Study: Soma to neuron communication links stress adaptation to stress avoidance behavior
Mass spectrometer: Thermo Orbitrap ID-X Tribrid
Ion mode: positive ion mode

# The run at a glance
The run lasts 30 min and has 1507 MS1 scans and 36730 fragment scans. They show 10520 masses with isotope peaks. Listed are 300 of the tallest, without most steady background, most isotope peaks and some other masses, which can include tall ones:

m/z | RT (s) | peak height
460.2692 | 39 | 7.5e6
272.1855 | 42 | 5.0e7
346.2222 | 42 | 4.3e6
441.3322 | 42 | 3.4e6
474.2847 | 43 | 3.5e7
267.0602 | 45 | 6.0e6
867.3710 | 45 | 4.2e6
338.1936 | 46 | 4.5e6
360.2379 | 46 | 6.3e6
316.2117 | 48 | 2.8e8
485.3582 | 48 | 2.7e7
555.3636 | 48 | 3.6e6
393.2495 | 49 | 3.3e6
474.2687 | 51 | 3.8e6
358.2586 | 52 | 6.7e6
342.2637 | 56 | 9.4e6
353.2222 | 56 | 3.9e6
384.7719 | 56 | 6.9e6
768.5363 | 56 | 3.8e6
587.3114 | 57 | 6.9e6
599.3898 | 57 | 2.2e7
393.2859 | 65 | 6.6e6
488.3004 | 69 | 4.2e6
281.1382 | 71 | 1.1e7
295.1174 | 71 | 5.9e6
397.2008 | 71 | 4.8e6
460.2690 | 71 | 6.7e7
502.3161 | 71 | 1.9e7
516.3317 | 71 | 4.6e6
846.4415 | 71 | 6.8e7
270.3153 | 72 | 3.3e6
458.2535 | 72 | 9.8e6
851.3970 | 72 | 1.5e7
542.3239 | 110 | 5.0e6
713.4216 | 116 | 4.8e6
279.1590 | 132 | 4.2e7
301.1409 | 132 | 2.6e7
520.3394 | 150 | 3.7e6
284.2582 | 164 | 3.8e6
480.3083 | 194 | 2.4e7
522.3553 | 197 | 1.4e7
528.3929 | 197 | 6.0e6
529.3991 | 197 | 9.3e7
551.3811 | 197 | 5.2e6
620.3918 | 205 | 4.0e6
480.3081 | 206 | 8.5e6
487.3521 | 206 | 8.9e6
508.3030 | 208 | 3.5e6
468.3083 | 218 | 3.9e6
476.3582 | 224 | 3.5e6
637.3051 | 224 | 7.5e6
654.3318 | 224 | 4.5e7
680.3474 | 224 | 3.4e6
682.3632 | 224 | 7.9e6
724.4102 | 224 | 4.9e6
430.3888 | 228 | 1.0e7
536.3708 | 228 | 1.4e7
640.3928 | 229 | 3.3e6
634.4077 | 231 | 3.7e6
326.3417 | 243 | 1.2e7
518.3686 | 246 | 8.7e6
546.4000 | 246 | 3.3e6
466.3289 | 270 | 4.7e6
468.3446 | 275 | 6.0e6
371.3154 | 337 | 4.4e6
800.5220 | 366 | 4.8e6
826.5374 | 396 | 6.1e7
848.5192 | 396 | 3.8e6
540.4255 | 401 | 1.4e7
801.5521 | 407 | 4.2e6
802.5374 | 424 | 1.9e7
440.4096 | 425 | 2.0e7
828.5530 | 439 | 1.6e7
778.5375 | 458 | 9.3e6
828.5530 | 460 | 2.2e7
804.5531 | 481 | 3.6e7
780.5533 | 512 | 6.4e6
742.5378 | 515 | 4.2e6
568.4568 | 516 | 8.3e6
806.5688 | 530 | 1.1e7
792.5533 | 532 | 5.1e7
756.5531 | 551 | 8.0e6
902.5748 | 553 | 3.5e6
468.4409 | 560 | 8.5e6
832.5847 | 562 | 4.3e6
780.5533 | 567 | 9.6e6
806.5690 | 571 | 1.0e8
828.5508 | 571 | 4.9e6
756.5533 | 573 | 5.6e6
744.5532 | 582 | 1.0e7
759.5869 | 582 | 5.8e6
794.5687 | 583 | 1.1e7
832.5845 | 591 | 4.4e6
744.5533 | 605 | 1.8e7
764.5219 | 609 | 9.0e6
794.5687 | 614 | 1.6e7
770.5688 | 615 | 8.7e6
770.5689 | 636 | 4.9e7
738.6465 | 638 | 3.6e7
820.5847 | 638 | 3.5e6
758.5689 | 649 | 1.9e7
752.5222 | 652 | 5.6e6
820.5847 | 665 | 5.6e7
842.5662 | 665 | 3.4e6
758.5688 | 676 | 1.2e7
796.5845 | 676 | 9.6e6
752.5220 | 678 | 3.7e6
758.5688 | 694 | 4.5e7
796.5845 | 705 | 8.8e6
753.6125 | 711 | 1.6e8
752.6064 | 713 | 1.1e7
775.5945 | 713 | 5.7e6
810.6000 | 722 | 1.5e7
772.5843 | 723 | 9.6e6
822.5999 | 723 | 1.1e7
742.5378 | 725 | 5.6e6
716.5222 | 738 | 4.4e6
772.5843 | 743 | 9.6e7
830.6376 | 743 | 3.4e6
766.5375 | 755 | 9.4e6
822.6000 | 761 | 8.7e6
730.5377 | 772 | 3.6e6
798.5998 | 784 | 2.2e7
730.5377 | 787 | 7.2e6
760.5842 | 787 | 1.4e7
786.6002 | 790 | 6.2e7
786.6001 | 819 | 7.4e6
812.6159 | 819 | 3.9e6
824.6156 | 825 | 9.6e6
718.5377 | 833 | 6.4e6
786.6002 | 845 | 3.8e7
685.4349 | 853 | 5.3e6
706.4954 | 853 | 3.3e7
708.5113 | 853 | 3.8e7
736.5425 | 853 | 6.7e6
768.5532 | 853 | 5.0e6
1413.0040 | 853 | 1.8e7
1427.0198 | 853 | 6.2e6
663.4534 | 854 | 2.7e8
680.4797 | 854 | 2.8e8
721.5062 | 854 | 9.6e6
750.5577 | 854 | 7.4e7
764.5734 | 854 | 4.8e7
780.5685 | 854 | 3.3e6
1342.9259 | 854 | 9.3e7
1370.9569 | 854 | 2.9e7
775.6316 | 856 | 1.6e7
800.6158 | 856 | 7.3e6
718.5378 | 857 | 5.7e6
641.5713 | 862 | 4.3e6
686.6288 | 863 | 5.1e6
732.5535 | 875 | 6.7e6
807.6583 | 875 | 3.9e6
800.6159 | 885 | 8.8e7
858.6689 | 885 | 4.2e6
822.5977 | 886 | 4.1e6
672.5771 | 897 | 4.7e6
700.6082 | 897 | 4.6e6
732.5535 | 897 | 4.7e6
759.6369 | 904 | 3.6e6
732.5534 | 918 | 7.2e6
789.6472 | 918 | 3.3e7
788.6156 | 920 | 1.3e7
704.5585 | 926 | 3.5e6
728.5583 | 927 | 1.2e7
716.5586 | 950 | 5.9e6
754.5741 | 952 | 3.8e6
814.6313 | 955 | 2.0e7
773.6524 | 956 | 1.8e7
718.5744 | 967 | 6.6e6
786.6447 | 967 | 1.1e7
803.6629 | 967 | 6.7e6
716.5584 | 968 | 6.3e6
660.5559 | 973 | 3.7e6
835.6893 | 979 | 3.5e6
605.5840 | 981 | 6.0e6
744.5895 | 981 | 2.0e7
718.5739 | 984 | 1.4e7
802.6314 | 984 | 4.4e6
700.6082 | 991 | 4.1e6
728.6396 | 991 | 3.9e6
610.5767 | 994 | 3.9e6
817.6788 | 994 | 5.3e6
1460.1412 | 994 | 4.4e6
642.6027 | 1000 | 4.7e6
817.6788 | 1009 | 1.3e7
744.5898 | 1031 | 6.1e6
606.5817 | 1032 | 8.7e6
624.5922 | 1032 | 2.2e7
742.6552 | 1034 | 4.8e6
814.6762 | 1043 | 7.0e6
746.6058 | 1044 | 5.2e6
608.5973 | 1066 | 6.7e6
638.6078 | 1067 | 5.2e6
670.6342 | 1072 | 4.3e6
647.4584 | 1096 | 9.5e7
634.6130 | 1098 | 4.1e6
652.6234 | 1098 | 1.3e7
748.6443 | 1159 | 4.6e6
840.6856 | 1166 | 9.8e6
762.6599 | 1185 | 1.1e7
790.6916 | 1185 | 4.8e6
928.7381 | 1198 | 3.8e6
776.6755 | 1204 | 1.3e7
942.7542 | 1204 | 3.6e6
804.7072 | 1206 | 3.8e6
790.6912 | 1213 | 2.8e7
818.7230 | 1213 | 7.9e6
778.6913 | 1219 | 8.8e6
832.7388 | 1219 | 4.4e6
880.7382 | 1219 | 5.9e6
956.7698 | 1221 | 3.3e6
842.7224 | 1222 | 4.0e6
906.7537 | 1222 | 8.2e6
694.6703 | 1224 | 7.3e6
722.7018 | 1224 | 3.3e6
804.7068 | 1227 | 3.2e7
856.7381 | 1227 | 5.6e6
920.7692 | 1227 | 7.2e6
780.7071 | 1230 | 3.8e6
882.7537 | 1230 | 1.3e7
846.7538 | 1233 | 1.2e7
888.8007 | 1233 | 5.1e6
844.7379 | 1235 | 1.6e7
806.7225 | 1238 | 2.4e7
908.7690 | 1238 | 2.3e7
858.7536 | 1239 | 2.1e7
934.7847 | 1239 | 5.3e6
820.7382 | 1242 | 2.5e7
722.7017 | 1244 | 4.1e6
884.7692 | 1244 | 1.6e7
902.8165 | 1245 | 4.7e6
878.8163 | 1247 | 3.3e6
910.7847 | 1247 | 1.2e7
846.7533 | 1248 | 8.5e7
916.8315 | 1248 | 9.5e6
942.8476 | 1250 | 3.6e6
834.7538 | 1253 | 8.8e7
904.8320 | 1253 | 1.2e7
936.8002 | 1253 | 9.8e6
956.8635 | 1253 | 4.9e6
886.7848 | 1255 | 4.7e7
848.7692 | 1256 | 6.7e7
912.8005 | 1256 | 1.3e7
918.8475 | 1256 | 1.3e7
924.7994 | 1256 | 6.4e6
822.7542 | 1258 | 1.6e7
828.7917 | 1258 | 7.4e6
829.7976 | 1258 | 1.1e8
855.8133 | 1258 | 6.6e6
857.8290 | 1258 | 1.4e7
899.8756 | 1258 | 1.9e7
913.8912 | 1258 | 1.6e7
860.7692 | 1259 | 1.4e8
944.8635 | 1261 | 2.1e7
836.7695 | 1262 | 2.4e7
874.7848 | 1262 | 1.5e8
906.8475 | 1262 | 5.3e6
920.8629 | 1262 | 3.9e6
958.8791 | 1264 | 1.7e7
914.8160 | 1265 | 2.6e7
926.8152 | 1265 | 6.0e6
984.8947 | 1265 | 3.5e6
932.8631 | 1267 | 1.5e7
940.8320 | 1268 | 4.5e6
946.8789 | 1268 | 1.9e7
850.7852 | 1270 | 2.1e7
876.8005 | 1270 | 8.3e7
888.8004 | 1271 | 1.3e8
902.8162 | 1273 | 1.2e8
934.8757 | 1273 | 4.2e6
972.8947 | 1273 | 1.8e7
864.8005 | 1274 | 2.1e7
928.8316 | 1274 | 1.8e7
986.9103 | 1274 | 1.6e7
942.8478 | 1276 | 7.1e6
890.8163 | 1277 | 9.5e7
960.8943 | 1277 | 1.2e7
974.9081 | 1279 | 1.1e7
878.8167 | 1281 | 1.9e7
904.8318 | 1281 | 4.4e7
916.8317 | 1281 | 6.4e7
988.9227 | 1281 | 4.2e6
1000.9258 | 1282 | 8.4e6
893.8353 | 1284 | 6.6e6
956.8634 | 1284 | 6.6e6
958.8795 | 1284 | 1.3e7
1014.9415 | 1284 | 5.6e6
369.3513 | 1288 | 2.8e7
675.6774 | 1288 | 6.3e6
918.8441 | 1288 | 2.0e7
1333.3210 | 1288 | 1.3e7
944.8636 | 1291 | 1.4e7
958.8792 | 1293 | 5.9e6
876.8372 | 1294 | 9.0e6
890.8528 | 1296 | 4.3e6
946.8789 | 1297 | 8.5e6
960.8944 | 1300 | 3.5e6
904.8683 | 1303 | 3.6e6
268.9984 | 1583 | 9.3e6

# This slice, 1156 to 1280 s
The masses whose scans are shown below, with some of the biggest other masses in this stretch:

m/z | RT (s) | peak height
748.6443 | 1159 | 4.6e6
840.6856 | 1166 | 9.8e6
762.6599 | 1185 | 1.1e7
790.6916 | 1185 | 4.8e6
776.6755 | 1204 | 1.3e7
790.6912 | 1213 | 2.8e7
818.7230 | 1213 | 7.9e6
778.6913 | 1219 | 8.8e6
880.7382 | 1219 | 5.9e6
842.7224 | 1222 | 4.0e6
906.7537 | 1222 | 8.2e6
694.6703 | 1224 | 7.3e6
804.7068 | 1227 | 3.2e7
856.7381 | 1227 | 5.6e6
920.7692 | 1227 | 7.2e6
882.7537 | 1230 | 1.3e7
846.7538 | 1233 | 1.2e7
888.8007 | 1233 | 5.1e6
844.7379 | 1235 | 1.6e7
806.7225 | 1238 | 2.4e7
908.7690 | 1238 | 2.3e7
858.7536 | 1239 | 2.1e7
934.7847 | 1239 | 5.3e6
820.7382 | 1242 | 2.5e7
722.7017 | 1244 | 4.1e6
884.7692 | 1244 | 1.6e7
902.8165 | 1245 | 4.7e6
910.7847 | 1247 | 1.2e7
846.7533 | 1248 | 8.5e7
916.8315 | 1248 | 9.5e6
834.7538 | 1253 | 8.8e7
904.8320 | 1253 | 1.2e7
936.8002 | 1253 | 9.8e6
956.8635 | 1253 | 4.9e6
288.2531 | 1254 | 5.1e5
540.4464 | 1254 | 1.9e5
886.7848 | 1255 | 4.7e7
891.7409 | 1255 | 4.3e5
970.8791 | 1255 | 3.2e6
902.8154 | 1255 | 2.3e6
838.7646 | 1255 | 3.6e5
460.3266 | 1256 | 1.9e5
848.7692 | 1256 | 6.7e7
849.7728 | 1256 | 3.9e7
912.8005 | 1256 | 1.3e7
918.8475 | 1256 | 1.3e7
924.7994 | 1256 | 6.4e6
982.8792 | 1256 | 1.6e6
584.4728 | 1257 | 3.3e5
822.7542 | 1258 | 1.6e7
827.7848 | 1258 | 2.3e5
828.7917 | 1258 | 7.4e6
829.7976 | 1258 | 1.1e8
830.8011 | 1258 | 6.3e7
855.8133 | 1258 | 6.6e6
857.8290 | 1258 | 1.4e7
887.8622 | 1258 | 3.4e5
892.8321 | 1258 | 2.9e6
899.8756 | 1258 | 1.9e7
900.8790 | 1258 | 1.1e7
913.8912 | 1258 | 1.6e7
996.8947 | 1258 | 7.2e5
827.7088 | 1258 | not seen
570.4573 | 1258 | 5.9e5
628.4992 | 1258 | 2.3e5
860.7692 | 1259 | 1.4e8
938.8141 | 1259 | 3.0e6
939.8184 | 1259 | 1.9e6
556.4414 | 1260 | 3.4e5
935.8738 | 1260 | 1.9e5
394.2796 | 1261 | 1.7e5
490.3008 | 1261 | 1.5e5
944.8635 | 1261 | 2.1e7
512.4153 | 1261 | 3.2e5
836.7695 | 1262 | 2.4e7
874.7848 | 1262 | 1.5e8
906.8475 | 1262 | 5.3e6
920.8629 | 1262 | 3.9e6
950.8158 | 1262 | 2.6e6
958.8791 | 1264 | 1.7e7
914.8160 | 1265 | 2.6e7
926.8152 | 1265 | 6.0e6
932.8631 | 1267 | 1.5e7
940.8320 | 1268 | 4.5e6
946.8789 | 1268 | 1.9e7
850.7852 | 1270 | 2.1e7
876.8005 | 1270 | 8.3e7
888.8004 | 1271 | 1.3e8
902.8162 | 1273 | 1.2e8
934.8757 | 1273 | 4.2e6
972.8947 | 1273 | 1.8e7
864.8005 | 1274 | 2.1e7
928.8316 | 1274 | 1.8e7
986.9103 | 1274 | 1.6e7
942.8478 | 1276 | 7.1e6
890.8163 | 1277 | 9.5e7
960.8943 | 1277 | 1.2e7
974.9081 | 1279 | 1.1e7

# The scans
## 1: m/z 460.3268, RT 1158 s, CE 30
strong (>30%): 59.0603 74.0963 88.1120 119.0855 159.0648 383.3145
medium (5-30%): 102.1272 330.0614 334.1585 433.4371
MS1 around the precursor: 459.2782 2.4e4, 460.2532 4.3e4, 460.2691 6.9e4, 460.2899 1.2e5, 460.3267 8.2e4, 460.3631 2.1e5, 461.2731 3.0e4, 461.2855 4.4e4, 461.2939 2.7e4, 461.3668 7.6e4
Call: By mass alone: 159.0648 C7H11O4+, 119.0855 C9H11+, 102.1272 C6H16N+, 88.1120 C5H14N+, 74.0963 C4H12N+, 59.0603 C2H7N2+. No formula scored well. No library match. The spectrum may be mixed.

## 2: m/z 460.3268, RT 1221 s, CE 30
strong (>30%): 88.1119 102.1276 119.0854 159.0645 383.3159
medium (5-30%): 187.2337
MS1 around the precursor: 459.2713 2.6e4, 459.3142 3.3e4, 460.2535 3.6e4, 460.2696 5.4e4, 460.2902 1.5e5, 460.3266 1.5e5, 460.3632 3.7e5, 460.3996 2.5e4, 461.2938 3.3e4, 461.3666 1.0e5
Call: By mass alone: 119.0854 C9H11+, 102.1276 C6H16N+, 88.1119 C5H14N+. No formula scored well. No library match. The spectrum may be mixed.

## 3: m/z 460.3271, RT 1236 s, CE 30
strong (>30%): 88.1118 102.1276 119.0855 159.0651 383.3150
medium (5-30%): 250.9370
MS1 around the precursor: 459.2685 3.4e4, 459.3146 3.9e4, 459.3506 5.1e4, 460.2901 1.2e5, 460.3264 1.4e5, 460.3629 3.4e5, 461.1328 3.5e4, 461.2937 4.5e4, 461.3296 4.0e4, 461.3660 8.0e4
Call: Ranked ion formulas (unconfirmed): C24H46NO7+ 0.89. If C24H46NO7+: assigned ions: 383.3150 C23H43O4+, 159.0651 C7H11O4+, 119.0855 C9H11+, 102.1276 C6H16N+, 88.1118 C5H14N+. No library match. The spectrum may be mixed.

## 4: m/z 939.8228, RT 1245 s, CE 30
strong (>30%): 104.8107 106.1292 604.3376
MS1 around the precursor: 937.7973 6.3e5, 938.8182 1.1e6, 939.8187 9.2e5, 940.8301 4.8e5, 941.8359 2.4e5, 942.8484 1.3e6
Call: Tentative composition C60H108NO6+. The selected precursor is its M+1 isotope peak.

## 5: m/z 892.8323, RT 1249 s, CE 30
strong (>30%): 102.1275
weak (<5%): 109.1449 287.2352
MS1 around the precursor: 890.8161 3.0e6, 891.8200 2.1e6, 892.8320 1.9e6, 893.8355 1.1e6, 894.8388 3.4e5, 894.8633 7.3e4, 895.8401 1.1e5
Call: Composition C56H110NO6+; not identified further. (p = 0.90)

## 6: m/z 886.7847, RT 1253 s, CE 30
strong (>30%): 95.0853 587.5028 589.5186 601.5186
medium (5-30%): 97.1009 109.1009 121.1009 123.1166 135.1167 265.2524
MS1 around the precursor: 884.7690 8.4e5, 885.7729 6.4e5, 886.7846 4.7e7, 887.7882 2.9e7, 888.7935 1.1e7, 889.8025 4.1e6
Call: Lipid: TG 53:4 (C56H100O6, [M+NH4]+).
Peak assignments:
- 601.5186 C39H69O4+
- 589.5186 C38H69O4+
- 587.5028 C38H67O4+
- 265.2524 C18H33O+
- 135.1167 C10H15+
- 123.1166 C9H15+
- 121.1009 C9H13+
- 109.1009 C8H13+
- 97.1009 C7H13+
- 95.0853 C7H11+

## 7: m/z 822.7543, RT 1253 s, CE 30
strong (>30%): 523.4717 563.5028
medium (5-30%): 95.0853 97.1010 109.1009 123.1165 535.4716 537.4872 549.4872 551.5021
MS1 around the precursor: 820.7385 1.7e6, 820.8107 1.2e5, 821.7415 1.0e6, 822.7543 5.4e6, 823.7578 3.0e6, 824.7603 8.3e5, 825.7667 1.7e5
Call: Lipid: TG 48:1 (C51H96O6, [M+NH4]+).
Peak assignments:
- 563.5028 C36H67O4+
- 551.5021 C35H67O4+
- 549.4872 C35H65O4+
- 537.4872 C34H65O4+
- 535.4716 C34H63O4+
- 523.4717 C33H63O4+
- 123.1165 C9H15+
- 109.1009 C8H13+
- 97.1010 C7H13+
- 95.0853 C7H11+

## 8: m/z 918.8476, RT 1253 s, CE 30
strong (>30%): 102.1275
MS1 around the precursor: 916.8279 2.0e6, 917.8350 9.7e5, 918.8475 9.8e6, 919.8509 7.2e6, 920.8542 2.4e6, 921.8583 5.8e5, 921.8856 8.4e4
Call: Tentative composition C58H112NO6+. (p = 0.71)

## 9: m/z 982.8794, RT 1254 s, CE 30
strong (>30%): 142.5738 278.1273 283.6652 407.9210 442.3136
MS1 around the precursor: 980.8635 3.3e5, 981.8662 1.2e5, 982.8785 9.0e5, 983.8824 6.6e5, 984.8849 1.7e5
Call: Tentative composition C63H116NO6+. Much of the strong signal is not assigned to this ion.

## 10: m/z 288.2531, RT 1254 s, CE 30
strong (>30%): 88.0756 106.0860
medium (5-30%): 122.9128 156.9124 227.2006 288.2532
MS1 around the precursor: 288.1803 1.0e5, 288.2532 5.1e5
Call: Lauryl diethanolamide, CCCCCCCCCCCC(=O)N(CCO)CCO or a close isomer (C16H33NO3, [M+H]+). (p = 0.99). Class: Fatty Acyls.
Peak assignments:
- 288.2532 C16H34NO3+ precursor
- 227.2006 C14H27O2+ loss of C2H7NO
- 106.0860 C4H12NO2+
- 88.0756 C4H10NO+
Possible structures for C16H33NO3 [M+H]+ (probability):
- 16% Lauryl diethanolamide, CCCCCCCCCCCC(=O)N(CCO)CCO
- 84% none of these

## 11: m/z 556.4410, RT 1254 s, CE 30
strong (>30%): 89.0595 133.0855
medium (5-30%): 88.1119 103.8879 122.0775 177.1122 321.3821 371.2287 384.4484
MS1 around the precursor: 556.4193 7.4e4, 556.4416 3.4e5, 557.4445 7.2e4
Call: Composition C28H62NO9+; not identified further. (p = 1.00). Class: Organooxygen compounds.
Peak assignments:
- 177.1122 C8H17O4+
- 133.0855 C6H13O3+
- 89.0595 C4H9O2+

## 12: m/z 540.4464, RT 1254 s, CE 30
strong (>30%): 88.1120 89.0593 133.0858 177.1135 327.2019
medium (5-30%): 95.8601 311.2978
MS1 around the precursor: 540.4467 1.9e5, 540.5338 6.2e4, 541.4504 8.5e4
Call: Composition C28H62NO8+; not identified further. (p = 0.98) Class: Organooxygen compounds.

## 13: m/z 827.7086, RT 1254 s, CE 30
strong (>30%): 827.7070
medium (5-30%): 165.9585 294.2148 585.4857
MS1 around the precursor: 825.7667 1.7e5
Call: Composition C51H96NaO6+; not identified further. This ion alone may not settle the call.

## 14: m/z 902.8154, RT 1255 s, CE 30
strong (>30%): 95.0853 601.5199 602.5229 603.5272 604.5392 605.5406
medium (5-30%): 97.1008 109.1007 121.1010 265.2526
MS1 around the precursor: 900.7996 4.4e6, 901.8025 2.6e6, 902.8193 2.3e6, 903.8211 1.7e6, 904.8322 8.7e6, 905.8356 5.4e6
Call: Composition C57H108NO6+; not identified further.

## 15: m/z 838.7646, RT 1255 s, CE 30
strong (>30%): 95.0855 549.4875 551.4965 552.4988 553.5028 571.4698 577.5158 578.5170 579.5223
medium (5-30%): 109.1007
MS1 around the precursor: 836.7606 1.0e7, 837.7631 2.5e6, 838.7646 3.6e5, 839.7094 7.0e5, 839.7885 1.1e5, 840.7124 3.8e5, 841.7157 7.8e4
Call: By mass alone: 109.1007 C8H13+, 95.0855 C7H11+. No formula scored well. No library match.

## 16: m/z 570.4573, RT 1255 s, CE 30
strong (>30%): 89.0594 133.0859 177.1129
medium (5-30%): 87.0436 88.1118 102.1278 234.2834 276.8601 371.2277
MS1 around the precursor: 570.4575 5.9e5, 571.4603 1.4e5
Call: Ion C29H64NO9+, likely [M+NH4]+ of C29H60O9; structure open. (p = 0.94). Class: Organooxygen compounds.
Peak assignments:
- 371.2277 C16H35O9+
- 133.0859 C6H13O3+
- 89.0594 C4H9O2+
- 87.0436 C4H7O2+
Possible structures for C29H60O9 [M+NH4]+ (probability):
- 26% CCCCCCCCCCCC(C)OCCOCCOCCOCCOCCOCCOCCOCCO
- 14% CCCCCCCCCCCCCOCCOCCOCCOCCOCCOCCOCCOCCO
- 4% CCCCCCCCCCC(CC)OCCOCCOCCOCCOCCOCCOCCOCCO (in silico)
- 3% CCCCCCC(CCCCCC)OCCOCCOCCOCCOCCOCCOCCOCCO (in silico)
- 53% none of these

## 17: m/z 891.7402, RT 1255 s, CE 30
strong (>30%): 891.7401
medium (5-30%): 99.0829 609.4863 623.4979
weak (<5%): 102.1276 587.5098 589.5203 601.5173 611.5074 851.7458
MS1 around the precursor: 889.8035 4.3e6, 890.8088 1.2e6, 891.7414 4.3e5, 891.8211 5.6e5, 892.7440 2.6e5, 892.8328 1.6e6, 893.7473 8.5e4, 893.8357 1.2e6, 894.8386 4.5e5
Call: Comes out with scan 6, and the two masses fit one molecule, C56H100O6, as [M+NH4]+ there and [M+Na]+ here. So this ion is probably C56H100NaO6+.

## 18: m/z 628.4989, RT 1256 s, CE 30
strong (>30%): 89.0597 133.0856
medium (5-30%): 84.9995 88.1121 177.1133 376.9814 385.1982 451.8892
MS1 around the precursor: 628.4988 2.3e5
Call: Composition C32H70NO10+; not identified further. (p = 0.96). Class: Organooxygen compounds.
Peak assignments:
- 133.0856 C6H13O3+
- 89.0597 C4H9O2+

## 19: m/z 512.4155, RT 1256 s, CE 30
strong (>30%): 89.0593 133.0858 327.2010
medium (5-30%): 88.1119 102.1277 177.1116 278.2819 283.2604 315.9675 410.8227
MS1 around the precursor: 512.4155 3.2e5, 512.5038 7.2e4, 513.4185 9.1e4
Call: Composition C26H58NO8+; not identified further. (p = 0.99). Class: Organooxygen compounds.
Peak assignments:
- 327.2010 C14H31O8+
- 177.1116 C8H17O4+
- 133.0858 C6H13O3+
- 89.0593 C4H9O2+

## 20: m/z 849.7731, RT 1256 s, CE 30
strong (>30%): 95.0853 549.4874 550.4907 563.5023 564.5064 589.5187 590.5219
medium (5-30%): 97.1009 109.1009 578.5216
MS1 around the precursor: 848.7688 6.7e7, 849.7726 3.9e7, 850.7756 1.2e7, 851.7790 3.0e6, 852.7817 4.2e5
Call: Composition C53H102NO6+; not identified further. (p = 0.98) Class: Glycerolipids. The selected precursor is its M+1 isotope peak.

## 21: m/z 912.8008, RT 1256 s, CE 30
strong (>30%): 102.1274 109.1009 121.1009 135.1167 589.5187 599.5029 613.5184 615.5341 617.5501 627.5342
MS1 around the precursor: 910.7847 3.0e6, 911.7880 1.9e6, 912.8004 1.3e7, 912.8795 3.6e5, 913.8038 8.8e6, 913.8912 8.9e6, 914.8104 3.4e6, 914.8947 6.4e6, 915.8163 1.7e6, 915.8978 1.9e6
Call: Composition C58H106NO6+; not identified further. (p = 0.99).
Peak assignments:
- 627.5342 C41H71O4+
- 617.5501 C40H73O4+
- 615.5341 C40H71O4+
- 613.5184 C40H69O4+
- 599.5029 C39H67O4+
- 589.5187 C38H69O4+
- 135.1167 C10H15+
- 121.1009 C9H13+
- 109.1009 C8H13+

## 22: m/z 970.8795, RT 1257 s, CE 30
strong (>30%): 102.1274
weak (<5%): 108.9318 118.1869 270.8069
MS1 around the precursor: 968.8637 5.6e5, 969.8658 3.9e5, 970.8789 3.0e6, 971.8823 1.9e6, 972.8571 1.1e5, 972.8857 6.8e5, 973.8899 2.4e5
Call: Tentative composition C62H116NO6+. (p = 0.85) Class: Glycerolipids.

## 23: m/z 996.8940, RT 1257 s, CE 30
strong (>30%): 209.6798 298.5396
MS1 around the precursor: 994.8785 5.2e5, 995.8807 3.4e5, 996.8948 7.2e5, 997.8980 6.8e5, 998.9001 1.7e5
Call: Tentative composition C64H118NO6+. This scan alone may not settle the call. Much of the strong signal is not assigned to this ion.

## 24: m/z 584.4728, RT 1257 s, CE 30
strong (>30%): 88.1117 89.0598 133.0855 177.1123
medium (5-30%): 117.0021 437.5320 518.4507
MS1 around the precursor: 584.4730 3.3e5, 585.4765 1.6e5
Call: Composition C30H66NO9+; not identified further. (p = 0.97). Class: Organooxygen compounds.
Peak assignments:
- 177.1123 C8H17O4+
- 133.0855 C6H13O3+
- 89.0598 C4H9O2+

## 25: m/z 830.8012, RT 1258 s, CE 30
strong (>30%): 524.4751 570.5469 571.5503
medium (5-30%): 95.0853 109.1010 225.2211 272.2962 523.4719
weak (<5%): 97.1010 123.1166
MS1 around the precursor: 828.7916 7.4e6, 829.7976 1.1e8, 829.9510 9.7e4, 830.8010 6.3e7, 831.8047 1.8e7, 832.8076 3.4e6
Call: By mass alone: 109.1010 C8H13+, 95.0853 C7H11+. No formula scored well. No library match.

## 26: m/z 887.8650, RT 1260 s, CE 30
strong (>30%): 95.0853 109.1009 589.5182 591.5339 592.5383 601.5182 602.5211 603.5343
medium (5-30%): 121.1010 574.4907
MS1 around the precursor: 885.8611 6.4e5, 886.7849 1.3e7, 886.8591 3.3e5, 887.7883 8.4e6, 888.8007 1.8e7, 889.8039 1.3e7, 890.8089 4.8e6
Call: By mass alone: 121.1010 C9H13+, 109.1009 C8H13+, 95.0853 C7H11+. No formula scored well. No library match. The spectrum may be mixed.

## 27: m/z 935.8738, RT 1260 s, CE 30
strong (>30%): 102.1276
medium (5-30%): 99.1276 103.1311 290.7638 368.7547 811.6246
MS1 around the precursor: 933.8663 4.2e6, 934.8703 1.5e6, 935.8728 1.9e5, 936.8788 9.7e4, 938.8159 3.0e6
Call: Composition C58H115N2O6+; not identified further. This ion alone may not settle the call. Much of the strong signal is not assigned to this ion.

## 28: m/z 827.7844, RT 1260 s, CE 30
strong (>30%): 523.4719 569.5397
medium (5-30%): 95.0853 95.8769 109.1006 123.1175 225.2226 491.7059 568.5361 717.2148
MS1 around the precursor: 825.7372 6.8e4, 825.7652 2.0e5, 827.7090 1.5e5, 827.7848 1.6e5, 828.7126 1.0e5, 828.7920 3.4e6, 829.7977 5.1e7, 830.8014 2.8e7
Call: By mass alone: 109.1006 C8H13+, 95.0853 C7H11+. No formula scored well. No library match.

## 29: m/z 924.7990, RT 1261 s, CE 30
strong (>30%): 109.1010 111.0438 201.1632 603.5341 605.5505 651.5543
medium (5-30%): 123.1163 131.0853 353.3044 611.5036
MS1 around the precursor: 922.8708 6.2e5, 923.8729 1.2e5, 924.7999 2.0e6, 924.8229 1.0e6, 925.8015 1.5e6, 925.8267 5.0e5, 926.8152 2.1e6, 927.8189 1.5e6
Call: Ion C59H106NO6+, likely [M+NH4]+ of C59H102O6; structure open. (p = 0.97). Class: Glycerolipids.
Peak assignments:
- 651.5543 C40H75O6+
- 611.5036 C40H67O4+
- 605.5505 C39H73O4+
- 603.5341 C39H71O4+
- 353.3044 C22H41O3+
- 201.1632 C15H21+
- 131.0853 C10H11+
- 123.1163 C9H15+
- 111.0438 C6H7O2+
- 109.1010 C8H13+

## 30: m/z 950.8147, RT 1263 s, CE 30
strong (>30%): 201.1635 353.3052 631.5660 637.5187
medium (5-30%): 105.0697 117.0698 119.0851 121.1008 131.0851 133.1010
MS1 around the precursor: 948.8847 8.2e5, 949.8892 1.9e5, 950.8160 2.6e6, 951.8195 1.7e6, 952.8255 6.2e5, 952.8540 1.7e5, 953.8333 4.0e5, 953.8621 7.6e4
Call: Composition C59H109NNaO6+; not identified further. This ion alone may not settle the call. (p = 0.94).
Peak assignments:
- 631.5660 C41H75O4+
- 353.3052 C22H41O3+
- 201.1635 C15H21+
- 133.1010 C10H13+
- 131.0851 C10H11+
- 121.1008 C9H13+
- 119.0851 C9H11+
- 117.0698 C9H9+
- 105.0697 C8H9+

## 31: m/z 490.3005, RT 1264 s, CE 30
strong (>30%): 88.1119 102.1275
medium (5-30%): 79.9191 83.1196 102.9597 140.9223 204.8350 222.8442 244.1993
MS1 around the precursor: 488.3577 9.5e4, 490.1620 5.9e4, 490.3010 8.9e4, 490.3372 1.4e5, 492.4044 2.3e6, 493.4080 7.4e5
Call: By mass alone: 102.1275 C6H16N+, 88.1119 C5H14N+. No formula scored well. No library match. The spectrum may be mixed.

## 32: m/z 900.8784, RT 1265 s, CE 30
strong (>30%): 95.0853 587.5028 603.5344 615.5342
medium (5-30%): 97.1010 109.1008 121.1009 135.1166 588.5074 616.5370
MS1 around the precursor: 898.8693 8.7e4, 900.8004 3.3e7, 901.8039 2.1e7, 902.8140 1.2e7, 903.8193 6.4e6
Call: By mass alone: 135.1166 C10H15+, 121.1009 C9H13+, 109.1008 C8H13+, 97.1010 C7H13+, 95.0853 C7H11+. No formula scored well. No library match. The spectrum may be mixed.

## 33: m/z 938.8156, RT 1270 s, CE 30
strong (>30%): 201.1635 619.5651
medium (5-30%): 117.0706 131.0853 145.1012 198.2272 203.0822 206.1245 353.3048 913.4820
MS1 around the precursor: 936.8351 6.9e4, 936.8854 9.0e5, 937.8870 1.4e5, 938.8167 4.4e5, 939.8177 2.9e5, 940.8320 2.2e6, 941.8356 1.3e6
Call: Composition C58H109NNaO6+; not identified further. This ion alone may not settle the call. (p = 0.94).
Peak assignments:
- 619.5651 C40H75O4+
- 353.3048 C22H41O3+
- 201.1635 C15H21+
- 145.1012 C11H13+
- 131.0853 C10H11+
- 117.0706 C9H9+

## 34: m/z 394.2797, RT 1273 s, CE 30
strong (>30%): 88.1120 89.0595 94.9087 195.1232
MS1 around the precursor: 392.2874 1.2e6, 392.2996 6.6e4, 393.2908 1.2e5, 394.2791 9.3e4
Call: Tentative composition C19H40NO7+. (p = 0.66).
Peak assignments:
- 195.1232 C8H19O5+
- 89.0595 C4H9O2+
- 88.1120 C5H14N+

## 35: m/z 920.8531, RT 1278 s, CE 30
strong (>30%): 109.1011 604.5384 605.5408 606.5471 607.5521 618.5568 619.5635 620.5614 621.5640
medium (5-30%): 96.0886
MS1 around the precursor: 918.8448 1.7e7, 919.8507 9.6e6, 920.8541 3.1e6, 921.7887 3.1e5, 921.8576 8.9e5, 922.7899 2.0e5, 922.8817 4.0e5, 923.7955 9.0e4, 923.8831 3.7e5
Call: Composition C58H112NO6+; not identified further. The selected precursor is its M+2 isotope peak. (p = 0.90)

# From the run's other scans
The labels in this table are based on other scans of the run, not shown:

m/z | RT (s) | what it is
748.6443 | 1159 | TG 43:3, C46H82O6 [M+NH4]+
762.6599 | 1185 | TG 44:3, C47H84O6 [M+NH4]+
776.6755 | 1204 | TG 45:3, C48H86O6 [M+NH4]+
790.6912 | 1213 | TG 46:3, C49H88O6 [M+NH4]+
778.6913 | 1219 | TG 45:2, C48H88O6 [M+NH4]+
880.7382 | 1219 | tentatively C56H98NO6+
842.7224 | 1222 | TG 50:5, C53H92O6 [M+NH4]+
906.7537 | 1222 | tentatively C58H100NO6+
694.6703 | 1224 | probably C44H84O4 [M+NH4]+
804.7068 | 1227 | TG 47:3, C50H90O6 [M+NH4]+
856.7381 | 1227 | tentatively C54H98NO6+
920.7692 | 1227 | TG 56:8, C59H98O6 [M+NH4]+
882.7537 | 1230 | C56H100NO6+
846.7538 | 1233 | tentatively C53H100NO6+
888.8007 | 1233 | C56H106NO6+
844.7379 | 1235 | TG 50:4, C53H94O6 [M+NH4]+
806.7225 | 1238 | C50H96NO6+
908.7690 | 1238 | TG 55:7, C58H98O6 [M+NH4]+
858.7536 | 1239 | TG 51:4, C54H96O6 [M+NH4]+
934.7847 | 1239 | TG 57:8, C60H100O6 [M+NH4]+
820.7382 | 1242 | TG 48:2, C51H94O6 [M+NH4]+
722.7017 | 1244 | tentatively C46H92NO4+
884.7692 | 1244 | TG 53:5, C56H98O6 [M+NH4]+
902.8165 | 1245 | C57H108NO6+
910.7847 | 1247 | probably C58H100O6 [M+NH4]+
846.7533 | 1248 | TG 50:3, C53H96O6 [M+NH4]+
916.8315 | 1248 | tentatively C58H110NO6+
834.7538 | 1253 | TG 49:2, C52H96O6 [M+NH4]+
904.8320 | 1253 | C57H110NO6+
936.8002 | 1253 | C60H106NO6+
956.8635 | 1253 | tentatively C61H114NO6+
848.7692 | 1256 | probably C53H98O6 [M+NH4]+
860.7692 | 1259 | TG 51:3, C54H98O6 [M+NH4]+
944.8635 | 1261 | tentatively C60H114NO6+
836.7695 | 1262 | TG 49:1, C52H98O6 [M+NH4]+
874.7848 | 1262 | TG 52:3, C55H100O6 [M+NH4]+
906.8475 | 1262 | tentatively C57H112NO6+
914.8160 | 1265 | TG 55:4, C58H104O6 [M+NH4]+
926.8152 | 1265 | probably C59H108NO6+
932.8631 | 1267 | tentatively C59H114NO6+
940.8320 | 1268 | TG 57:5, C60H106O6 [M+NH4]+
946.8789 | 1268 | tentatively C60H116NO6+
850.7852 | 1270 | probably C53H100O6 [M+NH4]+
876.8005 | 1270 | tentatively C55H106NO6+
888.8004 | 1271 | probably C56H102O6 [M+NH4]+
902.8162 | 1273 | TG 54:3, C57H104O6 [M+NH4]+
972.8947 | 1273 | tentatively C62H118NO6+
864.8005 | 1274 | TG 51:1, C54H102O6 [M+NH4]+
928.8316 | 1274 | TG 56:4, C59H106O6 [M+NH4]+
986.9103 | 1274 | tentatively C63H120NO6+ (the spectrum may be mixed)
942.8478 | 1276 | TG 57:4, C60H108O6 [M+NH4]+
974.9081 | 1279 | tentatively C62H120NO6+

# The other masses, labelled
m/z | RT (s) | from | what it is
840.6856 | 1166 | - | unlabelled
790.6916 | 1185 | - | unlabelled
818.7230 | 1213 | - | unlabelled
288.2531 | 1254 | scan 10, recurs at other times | Lauryl diethanolamide or an isomer, C16H33NO3 [M+H]+, usually a lab contaminant (perhaps background, or a peak's tail)
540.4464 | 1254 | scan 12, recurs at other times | C28H62NO8+ (perhaps background, or a peak's tail)
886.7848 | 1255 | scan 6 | TG 53:4, C56H100O6 [M+NH4]+
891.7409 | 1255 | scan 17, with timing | probably [M+Na]+ of the molecule that gives 886.7848 (TG 53:4)
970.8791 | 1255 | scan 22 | tentatively C62H116NO6+
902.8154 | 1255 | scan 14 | probably C57H108NO6+
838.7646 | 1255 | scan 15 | unlabelled
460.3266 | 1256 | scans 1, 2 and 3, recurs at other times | unlabelled (perhaps background, or a peak's tail)
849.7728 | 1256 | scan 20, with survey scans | probably an isotope peak of 848.7692
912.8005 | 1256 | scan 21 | C58H106NO6+
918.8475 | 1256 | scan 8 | tentatively C58H112NO6+
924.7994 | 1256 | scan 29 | probably C59H102O6 [M+NH4]+
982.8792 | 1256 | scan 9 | tentatively C63H116NO6+ (the spectrum may be mixed)
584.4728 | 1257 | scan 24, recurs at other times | C30H66NO9+ (perhaps background, or a peak's tail)
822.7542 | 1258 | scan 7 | TG 48:1, C51H96O6 [M+NH4]+
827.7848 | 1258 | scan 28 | unlabelled
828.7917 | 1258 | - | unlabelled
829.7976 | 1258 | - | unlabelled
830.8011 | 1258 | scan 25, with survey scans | probably an isotope peak of 829.7976
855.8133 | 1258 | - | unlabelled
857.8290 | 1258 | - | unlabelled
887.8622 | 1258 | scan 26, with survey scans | probably an isotope peak of 885.8604
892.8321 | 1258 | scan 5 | C56H110NO6+
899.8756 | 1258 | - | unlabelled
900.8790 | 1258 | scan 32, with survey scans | probably an isotope peak of 899.8756
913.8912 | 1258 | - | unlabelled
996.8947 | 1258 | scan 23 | tentatively C64H118NO6+ (the spectrum may be mixed)
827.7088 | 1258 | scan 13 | probably C51H96NaO6+ (not in the survey scan, so doubtful)
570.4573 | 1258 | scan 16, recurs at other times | probably C29H60O9 [M+NH4]+ (perhaps background, or a peak's tail)
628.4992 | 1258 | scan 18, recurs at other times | C32H70NO10+ (perhaps background, or a peak's tail)
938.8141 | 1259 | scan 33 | probably C58H109NNaO6+
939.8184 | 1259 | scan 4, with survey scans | probably an isotope peak of 938.8141
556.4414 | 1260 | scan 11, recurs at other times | C28H62NO9+ (perhaps background, or a peak's tail)
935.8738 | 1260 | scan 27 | probably C58H115N2O6+ (the spectrum may be mixed)
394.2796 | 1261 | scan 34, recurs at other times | tentatively C19H40NO7+ (perhaps background, or a peak's tail)
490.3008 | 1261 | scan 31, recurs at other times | unlabelled (perhaps background, or a peak's tail)
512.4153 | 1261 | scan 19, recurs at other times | C26H58NO8+ (perhaps background, or a peak's tail)
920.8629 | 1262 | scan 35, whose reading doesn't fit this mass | unlabelled
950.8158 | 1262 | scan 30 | probably C59H109NNaO6+
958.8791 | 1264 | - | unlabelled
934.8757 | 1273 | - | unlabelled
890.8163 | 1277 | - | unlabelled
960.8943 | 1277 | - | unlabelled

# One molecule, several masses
- At 1255 s, 2 masses probably come from one molecule, TG 53:4 (C56H100O6): 886.7848 [M+NH4]+ and 891.7409 [M+Na]+.